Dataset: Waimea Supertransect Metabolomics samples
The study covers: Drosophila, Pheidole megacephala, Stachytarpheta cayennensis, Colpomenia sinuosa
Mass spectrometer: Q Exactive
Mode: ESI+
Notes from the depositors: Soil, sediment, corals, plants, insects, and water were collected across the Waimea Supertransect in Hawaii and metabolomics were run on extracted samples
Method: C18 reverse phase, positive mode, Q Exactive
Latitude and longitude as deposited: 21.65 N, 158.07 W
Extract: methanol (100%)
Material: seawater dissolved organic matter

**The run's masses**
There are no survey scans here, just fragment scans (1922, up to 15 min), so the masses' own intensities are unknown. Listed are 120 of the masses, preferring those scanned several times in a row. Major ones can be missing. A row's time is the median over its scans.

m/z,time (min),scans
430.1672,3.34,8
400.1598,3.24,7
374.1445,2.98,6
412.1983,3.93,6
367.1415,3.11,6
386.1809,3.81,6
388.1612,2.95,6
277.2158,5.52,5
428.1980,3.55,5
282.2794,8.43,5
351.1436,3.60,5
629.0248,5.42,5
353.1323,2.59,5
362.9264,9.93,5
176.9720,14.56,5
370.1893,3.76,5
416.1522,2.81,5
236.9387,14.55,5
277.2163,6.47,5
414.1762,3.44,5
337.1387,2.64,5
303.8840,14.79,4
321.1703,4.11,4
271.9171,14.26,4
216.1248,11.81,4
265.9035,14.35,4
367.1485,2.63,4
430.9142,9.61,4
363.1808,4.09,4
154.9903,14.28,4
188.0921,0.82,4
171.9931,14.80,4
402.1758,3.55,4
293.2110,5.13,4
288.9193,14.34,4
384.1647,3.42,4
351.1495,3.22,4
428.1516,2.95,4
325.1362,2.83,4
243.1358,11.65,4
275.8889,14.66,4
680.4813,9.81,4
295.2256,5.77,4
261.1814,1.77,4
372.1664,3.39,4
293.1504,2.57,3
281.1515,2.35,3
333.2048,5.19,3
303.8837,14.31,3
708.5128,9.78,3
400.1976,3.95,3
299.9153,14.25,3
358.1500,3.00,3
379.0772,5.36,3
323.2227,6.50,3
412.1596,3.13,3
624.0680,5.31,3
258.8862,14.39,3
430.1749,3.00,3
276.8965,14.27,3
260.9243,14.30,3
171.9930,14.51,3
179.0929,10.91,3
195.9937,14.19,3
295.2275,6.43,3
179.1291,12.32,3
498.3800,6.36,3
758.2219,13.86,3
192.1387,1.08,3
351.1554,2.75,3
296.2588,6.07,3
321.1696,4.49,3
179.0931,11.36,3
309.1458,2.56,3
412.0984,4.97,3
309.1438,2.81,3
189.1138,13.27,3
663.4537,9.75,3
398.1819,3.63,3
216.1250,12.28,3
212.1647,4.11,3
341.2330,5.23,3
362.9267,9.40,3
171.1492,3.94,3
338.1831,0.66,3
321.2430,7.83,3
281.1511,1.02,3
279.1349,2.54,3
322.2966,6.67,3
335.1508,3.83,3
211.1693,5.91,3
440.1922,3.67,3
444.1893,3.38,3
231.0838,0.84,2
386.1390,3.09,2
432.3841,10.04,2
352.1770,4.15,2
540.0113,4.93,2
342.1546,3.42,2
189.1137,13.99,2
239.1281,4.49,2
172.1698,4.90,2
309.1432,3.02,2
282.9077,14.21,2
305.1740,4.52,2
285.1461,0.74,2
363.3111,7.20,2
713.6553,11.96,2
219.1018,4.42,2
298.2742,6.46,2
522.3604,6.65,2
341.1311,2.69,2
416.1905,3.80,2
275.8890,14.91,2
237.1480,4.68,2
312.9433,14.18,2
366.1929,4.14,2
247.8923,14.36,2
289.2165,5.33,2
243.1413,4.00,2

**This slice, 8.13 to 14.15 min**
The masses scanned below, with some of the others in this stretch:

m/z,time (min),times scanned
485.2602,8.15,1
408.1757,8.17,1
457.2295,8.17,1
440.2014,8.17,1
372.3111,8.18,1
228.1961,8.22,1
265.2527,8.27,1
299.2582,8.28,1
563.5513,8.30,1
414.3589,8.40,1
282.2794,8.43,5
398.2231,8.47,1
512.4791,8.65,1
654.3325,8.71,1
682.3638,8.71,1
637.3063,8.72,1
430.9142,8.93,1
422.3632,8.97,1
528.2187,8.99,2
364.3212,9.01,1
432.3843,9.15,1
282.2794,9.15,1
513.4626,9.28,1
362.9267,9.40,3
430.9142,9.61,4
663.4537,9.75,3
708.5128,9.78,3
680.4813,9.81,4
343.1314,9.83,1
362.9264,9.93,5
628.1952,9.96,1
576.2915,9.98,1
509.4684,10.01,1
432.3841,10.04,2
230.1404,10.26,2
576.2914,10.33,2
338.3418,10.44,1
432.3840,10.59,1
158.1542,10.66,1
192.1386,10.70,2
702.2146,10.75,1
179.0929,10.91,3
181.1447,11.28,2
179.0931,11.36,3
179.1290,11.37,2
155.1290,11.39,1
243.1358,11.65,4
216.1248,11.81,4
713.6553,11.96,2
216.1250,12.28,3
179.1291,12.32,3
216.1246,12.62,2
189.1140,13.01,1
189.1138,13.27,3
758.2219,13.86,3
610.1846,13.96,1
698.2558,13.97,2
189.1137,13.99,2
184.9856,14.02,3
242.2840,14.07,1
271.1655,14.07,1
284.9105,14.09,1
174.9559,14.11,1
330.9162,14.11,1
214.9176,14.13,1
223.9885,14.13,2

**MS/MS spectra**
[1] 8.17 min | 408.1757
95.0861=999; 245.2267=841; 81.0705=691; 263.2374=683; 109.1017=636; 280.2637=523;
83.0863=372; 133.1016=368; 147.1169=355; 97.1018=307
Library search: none. Tentative formulas, best first: C22H31ClNO2S+ 0.17. Fragments with one fitting formula: 147.1169 C11H15+, 133.1016 C10H13+, 109.1017 C8H13+, 97.1018 C7H13+, 95.0861 C7H11+, 83.0863 C6H11+, 81.0705 C6H9+.

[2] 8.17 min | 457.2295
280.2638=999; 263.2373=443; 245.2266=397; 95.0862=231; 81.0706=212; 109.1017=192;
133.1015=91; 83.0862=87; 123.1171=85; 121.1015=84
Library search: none. Tentative formulas, best first: C20H33N4O8+ 0.18. Fragments with one fitting formula: 133.1015 C10H13+, 123.1171 C9H15+, 121.1015 C9H13+, 109.1017 C8H13+, 95.0862 C7H11+, 83.0862 C6H11+, 81.0706 C6H9+.

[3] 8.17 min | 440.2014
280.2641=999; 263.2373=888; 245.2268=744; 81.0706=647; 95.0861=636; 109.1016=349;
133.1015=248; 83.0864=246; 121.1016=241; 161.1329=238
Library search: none. No confident formula. Fragments with one fitting formula: 161.1329 C12H17+, 133.1015 C10H13+, 121.1016 C9H13+, 109.1016 C8H13+, 95.0861 C7H11+, 83.0864 C6H11+, 81.0706 C6H9+.

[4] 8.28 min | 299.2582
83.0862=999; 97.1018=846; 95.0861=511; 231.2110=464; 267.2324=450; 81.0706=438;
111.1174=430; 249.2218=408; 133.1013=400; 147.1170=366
Tentatively the lipid FA 17:1;O methyl ester (C18H34O3, [M+H]+).
Peaks: 81.0706 = C6H9+; 83.0862 = C6H11+; 95.0861 = C7H11+; 97.1018 = C7H13+; 111.1174 = C8H15+; 133.1013 = C10H13+; 147.1170 = C11H15+; 231.2110 = C17H27+; 249.2218 = C17H29O+; 267.2324 = C17H31O2+ (CH4O lost)

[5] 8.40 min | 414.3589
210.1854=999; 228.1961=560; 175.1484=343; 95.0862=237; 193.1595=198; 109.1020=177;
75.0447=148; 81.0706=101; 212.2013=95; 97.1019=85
Tentative composition C24H48NO4+.
Peaks: 75.0447 = C3H7O2+; 81.0706 = C6H9+; 95.0862 = C7H11+; 97.1019 = C7H13+; 109.1020 = C8H13+; 175.1484 = C13H19+; 193.1595 = C13H21O+; 210.1854 = C13H24NO+; 212.2013 = C13H26NO+; 228.1961 = C13H26NO2+

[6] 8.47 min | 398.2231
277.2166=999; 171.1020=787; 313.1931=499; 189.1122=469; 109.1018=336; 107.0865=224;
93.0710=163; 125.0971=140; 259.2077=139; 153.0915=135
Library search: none. No confident formula. Fragments with one fitting formula: 125.0971 C8H13O+, 109.1018 C8H13+, 107.0865 C8H11+, 93.0710 C7H9+.

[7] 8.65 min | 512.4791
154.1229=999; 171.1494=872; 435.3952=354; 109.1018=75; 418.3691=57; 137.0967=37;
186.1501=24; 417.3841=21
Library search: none. Tentative formulas, best first: C30H62N3O3+ 0.77. Top candidate: [M+H]+ of C30H61N3O3. Under C30H62N3O3+: assigned ions: 435.3952 C27H51N2O2+, 171.1494 C9H19N2O+, 154.1229 C9H16NO+, 109.1018 C8H13+.

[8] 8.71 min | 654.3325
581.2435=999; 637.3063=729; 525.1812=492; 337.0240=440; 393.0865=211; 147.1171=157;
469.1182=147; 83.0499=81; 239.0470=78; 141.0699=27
Tentatively CC(C)(C)c1ccc(OP2(=O)OCC3(CO2)COP(=O)(Oc2ccc(C(C)(C)C)cc2C(C)(C)C)OC3)c(C(C)(C)C)c1 (C33H50O8P2, [M+NH4]+).
Peaks: 83.0499 = C5H7O+; 147.1171 = C11H15+; 239.0470 = C11H12O4P+; 337.0240 = C11H15O8P2+; 393.0865 = C15H23O8P2+; 469.1182 = C21H27O8P2+; 525.1812 = C25H35O8P2+; 581.2435 = C29H43O8P2+ (C4H11N lost); 637.3063 = C33H51O8P2+ (NH3 lost)
Chance of each structure for C33H50O8P2 [M+NH4]+: CC(C)(C)c1ccc(OP2(=O)OCC3(CO2)COP(=O)(Oc2ccc(C(C)(C)C)cc2C(C)(C)C)OC3)c(C(C)(C)C)c1, p=0.66; none of these, p=0.34

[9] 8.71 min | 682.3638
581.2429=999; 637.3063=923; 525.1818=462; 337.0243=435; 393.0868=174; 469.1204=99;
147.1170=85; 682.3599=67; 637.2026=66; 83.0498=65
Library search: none. Tentative formulas, best first: C35H58NO8P2+ 0.16. Mass differences fit C2H7N to 637.3063. Fragments with one fitting formula: 147.1170 C11H15+, 83.0498 C5H7O+.

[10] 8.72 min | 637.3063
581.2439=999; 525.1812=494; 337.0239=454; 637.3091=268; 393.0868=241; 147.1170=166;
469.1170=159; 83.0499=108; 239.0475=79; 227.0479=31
Appears at about the same time as scan 8, and together they fit one molecule, C33H50O8P2, as [M+NH4]+ there and [M+H]+ here. Tentatively CC(C)(C)c1ccc(OP2(=O)OCC3(CO2)COP(=O)(Oc2ccc(C(C)(C)C)cc2C(C)(C)C)OC3)c(C(C)(C)C)c1 (C33H50O8P2, [M+H]+).
Peaks: 83.0499 = C5H7O+; 147.1170 = C11H15+; 239.0475 = C11H12O4P+; 337.0239 = C11H15O8P2+; 393.0868 = C15H23O8P2+; 525.1812 = C25H35O8P2+; 581.2439 = C29H43O8P2+ (C4H8 lost); 637.3091 = C33H51O8P2+ precursor
Chance of each structure for C33H50O8P2 [M+H]+: CC(C)(C)c1ccc(OP2(=O)OCC3(CO2)COP(=O)(Oc2ccc(C(C)(C)C)cc2C(C)(C)C)OC3)c(C(C)(C)C)c1, p=0.64; none of these, p=0.36

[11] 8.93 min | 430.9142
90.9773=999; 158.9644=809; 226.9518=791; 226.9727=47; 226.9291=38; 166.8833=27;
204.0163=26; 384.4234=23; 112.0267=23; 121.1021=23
Likely salt cluster ion.

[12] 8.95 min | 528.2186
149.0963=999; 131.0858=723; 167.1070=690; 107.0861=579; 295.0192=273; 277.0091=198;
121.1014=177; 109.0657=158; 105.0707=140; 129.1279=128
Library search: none. Tentative formulas, best first: C23H34N3O11+ 0.11. Fragments with one fitting formula: 131.0858 C10H11+, 129.1279 C8H17O+, 121.1014 C9H13+, 109.0657 C7H9O+, 107.0861 C8H11+, 105.0707 C8H9+.

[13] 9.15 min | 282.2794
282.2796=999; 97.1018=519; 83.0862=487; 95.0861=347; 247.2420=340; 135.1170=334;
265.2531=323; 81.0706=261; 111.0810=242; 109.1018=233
Tentatively the lipid FA 18:1 amide (C18H35NO, [M+H]+).
Peaks: 81.0706 = C6H9+; 83.0862 = C6H11+; 95.0861 = C7H11+; 97.1018 = C7H13+; 109.1018 = C8H13+; 111.0810 = C7H11O+; 135.1170 = C10H15+; 265.2531 = C18H33O+ (NH3 lost); 282.2796 = C18H36NO+ precursor

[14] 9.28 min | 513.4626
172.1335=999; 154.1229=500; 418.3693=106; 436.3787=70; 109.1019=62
Ion C30H61N2O4+, likely [M+NH4]+ of C30H57NO4; structure open.
Peaks: 109.1019 = C8H13+; 154.1229 = C9H16NO+; 172.1335 = C9H18NO2+; 418.3693 = C27H48NO2+; 436.3787 = C27H50NO3+

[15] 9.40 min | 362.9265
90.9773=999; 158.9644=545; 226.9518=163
Likely salt cluster ion.

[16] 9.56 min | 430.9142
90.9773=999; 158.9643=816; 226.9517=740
Likely salt cluster ion.

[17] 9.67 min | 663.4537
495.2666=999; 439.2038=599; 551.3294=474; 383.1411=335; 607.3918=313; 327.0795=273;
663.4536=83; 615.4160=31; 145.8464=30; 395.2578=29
[M+H]+ of C42H63O4P, probably Tris(2,4-di-tert-butylphenyl)phosphate, CC(C)(C)c1ccc(OP(=O)(Oc2ccc(C(C)(C)C)cc2C(C)(C)C)Oc2ccc(C(C)(C)C)cc2C(C)(C)C)c(C(C)(C)C)c1. Likely class: Organic phosphoric acids and derivatives.
Peaks: 327.0795 = C18H16O4P+; 383.1411 = C22H24O4P+; 439.2038 = C26H32O4P+; 495.2666 = C30H40O4P+; 551.3294 = C34H48O4P+; 607.3918 = C38H56O4P+ (C4H8 lost); 663.4536 = C42H64O4P+ precursor
Chance of each structure for C42H63O4P [M+H]+: Tris(2,4-di-tert-butylphenyl)phosphate, CC(C)(C)c1ccc(OP(=O)(Oc2ccc(C(C)(C)C)cc2C(C)(C)C)Oc2ccc(C(C)(C)C)cc2C(C)(C)C)c(C(C)(C)C)c1, p=0.77; tris(3,5-ditert-butylphenyl) phosphate, CC(C)(C)c1cc(OP(=O)(Oc2cc(C(C)(C)C)cc(C(C)(C)C)c2)Oc2cc(C(C)(C)C)cc(C(C)(C)C)c2)cc(C(C)(C)C)c1, p=0.04; none of these, p=0.19

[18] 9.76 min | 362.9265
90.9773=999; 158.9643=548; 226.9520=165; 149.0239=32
Likely salt cluster ion.

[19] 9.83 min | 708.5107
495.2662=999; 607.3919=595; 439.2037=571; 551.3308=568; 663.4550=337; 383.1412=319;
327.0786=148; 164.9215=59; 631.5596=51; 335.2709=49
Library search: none. Tentative formulas, best first: C46H66N3O3+ 0.25. Mass differences fit C2H7N to 663.4550.

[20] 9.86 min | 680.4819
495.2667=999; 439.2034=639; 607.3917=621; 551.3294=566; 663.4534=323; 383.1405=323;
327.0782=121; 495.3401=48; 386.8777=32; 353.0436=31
Comes out with scan 17, and together they fit one molecule, C42H63O4P, as [M+H]+ there and [M+NH4]+ here. [M+NH4]+ of C42H63O4P, probably Tris(2,4-di-tert-butylphenyl)phosphate, CC(C)(C)c1ccc(OP(=O)(Oc2ccc(C(C)(C)C)cc2C(C)(C)C)Oc2ccc(C(C)(C)C)cc2C(C)(C)C)c(C(C)(C)C)c1.
Peaks: 327.0782 = C18H16O4P+; 439.2034 = C26H32O4P+; 495.2667 = C30H40O4P+; 551.3294 = C34H48O4P+; 607.3917 = C38H56O4P+ (C4H11N lost)
Chance of each structure for C42H63O4P [M+NH4]+: Tris(2,4-di-tert-butylphenyl)phosphate, CC(C)(C)c1ccc(OP(=O)(Oc2ccc(C(C)(C)C)cc2C(C)(C)C)Oc2ccc(C(C)(C)C)cc2C(C)(C)C)c(C(C)(C)C)c1, p=0.84; none of these, p=0.16

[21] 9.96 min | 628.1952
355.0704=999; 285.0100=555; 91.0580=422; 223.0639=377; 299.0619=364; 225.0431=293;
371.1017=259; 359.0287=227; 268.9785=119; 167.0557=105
Likely siloxane background ion.

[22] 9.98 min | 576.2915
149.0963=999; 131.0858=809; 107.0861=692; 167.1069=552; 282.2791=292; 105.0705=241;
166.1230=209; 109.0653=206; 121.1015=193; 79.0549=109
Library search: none. No confident formula. Fragments with one fitting formula: 131.0858 C10H11+, 121.1015 C9H13+, 109.0653 C7H9O+, 107.0861 C8H11+, 105.0705 C8H9+, 79.0549 C6H7+.

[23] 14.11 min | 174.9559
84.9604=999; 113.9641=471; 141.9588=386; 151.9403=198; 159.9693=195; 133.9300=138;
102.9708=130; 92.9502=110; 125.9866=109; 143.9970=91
Likely inorganic or metal-containing ion.

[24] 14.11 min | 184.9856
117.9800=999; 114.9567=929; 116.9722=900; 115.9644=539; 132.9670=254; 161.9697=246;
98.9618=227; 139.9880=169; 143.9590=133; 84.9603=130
Likely inorganic or metal-containing ion.

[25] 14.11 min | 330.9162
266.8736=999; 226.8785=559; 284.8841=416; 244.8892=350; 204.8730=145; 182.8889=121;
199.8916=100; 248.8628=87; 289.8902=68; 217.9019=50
Likely inorganic or metal-containing ion.

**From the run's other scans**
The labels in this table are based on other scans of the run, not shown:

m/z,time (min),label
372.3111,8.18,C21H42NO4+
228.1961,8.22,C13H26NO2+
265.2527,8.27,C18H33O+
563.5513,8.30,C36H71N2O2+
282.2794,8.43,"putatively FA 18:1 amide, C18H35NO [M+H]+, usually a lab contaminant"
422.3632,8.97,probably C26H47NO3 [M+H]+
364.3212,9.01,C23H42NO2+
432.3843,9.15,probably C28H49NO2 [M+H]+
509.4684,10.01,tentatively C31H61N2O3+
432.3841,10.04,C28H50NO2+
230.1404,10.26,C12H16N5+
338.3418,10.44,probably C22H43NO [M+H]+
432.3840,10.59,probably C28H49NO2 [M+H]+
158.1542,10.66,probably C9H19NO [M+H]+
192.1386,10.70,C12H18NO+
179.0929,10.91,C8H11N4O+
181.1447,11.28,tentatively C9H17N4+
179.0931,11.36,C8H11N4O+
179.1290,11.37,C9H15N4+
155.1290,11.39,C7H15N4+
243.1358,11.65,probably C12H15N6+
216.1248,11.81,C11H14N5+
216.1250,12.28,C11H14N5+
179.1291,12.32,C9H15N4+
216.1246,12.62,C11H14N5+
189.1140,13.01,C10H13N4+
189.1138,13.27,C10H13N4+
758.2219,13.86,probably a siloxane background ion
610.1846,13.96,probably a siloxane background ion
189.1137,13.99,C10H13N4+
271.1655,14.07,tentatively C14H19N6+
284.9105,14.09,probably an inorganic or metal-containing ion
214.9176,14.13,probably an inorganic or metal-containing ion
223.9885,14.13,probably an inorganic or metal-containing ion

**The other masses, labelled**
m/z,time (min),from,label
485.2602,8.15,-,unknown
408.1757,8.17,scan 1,unknown
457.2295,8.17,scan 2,unknown
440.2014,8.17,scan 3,unknown
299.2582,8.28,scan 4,"tentatively FA 17:1;O methyl ester, C18H34O3 [M+H]+"
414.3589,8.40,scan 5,tentatively C24H48NO4+
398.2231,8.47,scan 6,unknown
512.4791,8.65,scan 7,unknown
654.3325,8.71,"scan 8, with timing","probably [M+NH4]+ of the molecule that gives 637.3063 (C33H50O8P2), usually a lab contaminant"
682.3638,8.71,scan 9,unknown
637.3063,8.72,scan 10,"tentatively CC(C)(C)c1ccc(OP2(=O)OCC3(CO2)COP(=O)(Oc2ccc(C(C)(C)C)cc2C(C)(C)C)OC3)c(C(C)(C)C)c1, C33H50O8P2 [M+H]+, usually a lab contaminant"
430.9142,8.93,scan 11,probably a salt cluster ion
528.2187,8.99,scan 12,unknown
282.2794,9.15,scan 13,"tentatively FA 18:1 amide, C18H35NO [M+H]+, usually a lab contaminant"
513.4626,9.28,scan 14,probably C30H57NO4 [M+NH4]+
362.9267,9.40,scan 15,probably a salt cluster ion
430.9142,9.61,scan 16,probably a salt cluster ion
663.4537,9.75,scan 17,"likely Tris(2,4-di-tert-butylphenyl)phosphate, C42H63O4P [M+H]+, usually a lab contaminant"
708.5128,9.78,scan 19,unknown
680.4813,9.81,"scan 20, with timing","probably [M+NH4]+ of the molecule that gives 663.4537 (likely Tris(2,4-di-tert-butylphenyl)phosphate), usually a lab contaminant"
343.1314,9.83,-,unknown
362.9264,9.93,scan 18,probably a salt cluster ion
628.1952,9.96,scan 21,probably a siloxane background ion
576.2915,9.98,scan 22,unknown
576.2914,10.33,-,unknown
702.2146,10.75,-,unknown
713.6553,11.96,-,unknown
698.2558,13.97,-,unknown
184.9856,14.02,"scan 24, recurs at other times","probably an inorganic or metal-containing ion (perhaps background, or a peak's tail)"
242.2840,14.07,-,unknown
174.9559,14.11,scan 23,probably an inorganic or metal-containing ion
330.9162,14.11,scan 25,probably an inorganic or metal-containing ion

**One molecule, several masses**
- At 8.72 min, 2 masses probably come from one molecule, tentatively CC(C)(C)c1ccc(OP2(=O)OCC3(CO2)COP(=O)(Oc2ccc(C(C)(C)C)cc2C(C)(C)C)OC3)c(C(C)(C)C)c1 (C33H50O8P2), usually a lab contaminant: 637.3063 [M+H]+ and 654.3325 [M+NH4]+.
- At 9.75 min, 2 masses probably come from one molecule, likely Tris(2,4-di-tert-butylphenyl)phosphate (C42H63O4P), usually a lab contaminant: 663.4537 [M+H]+ and 680.4813 [M+NH4]+.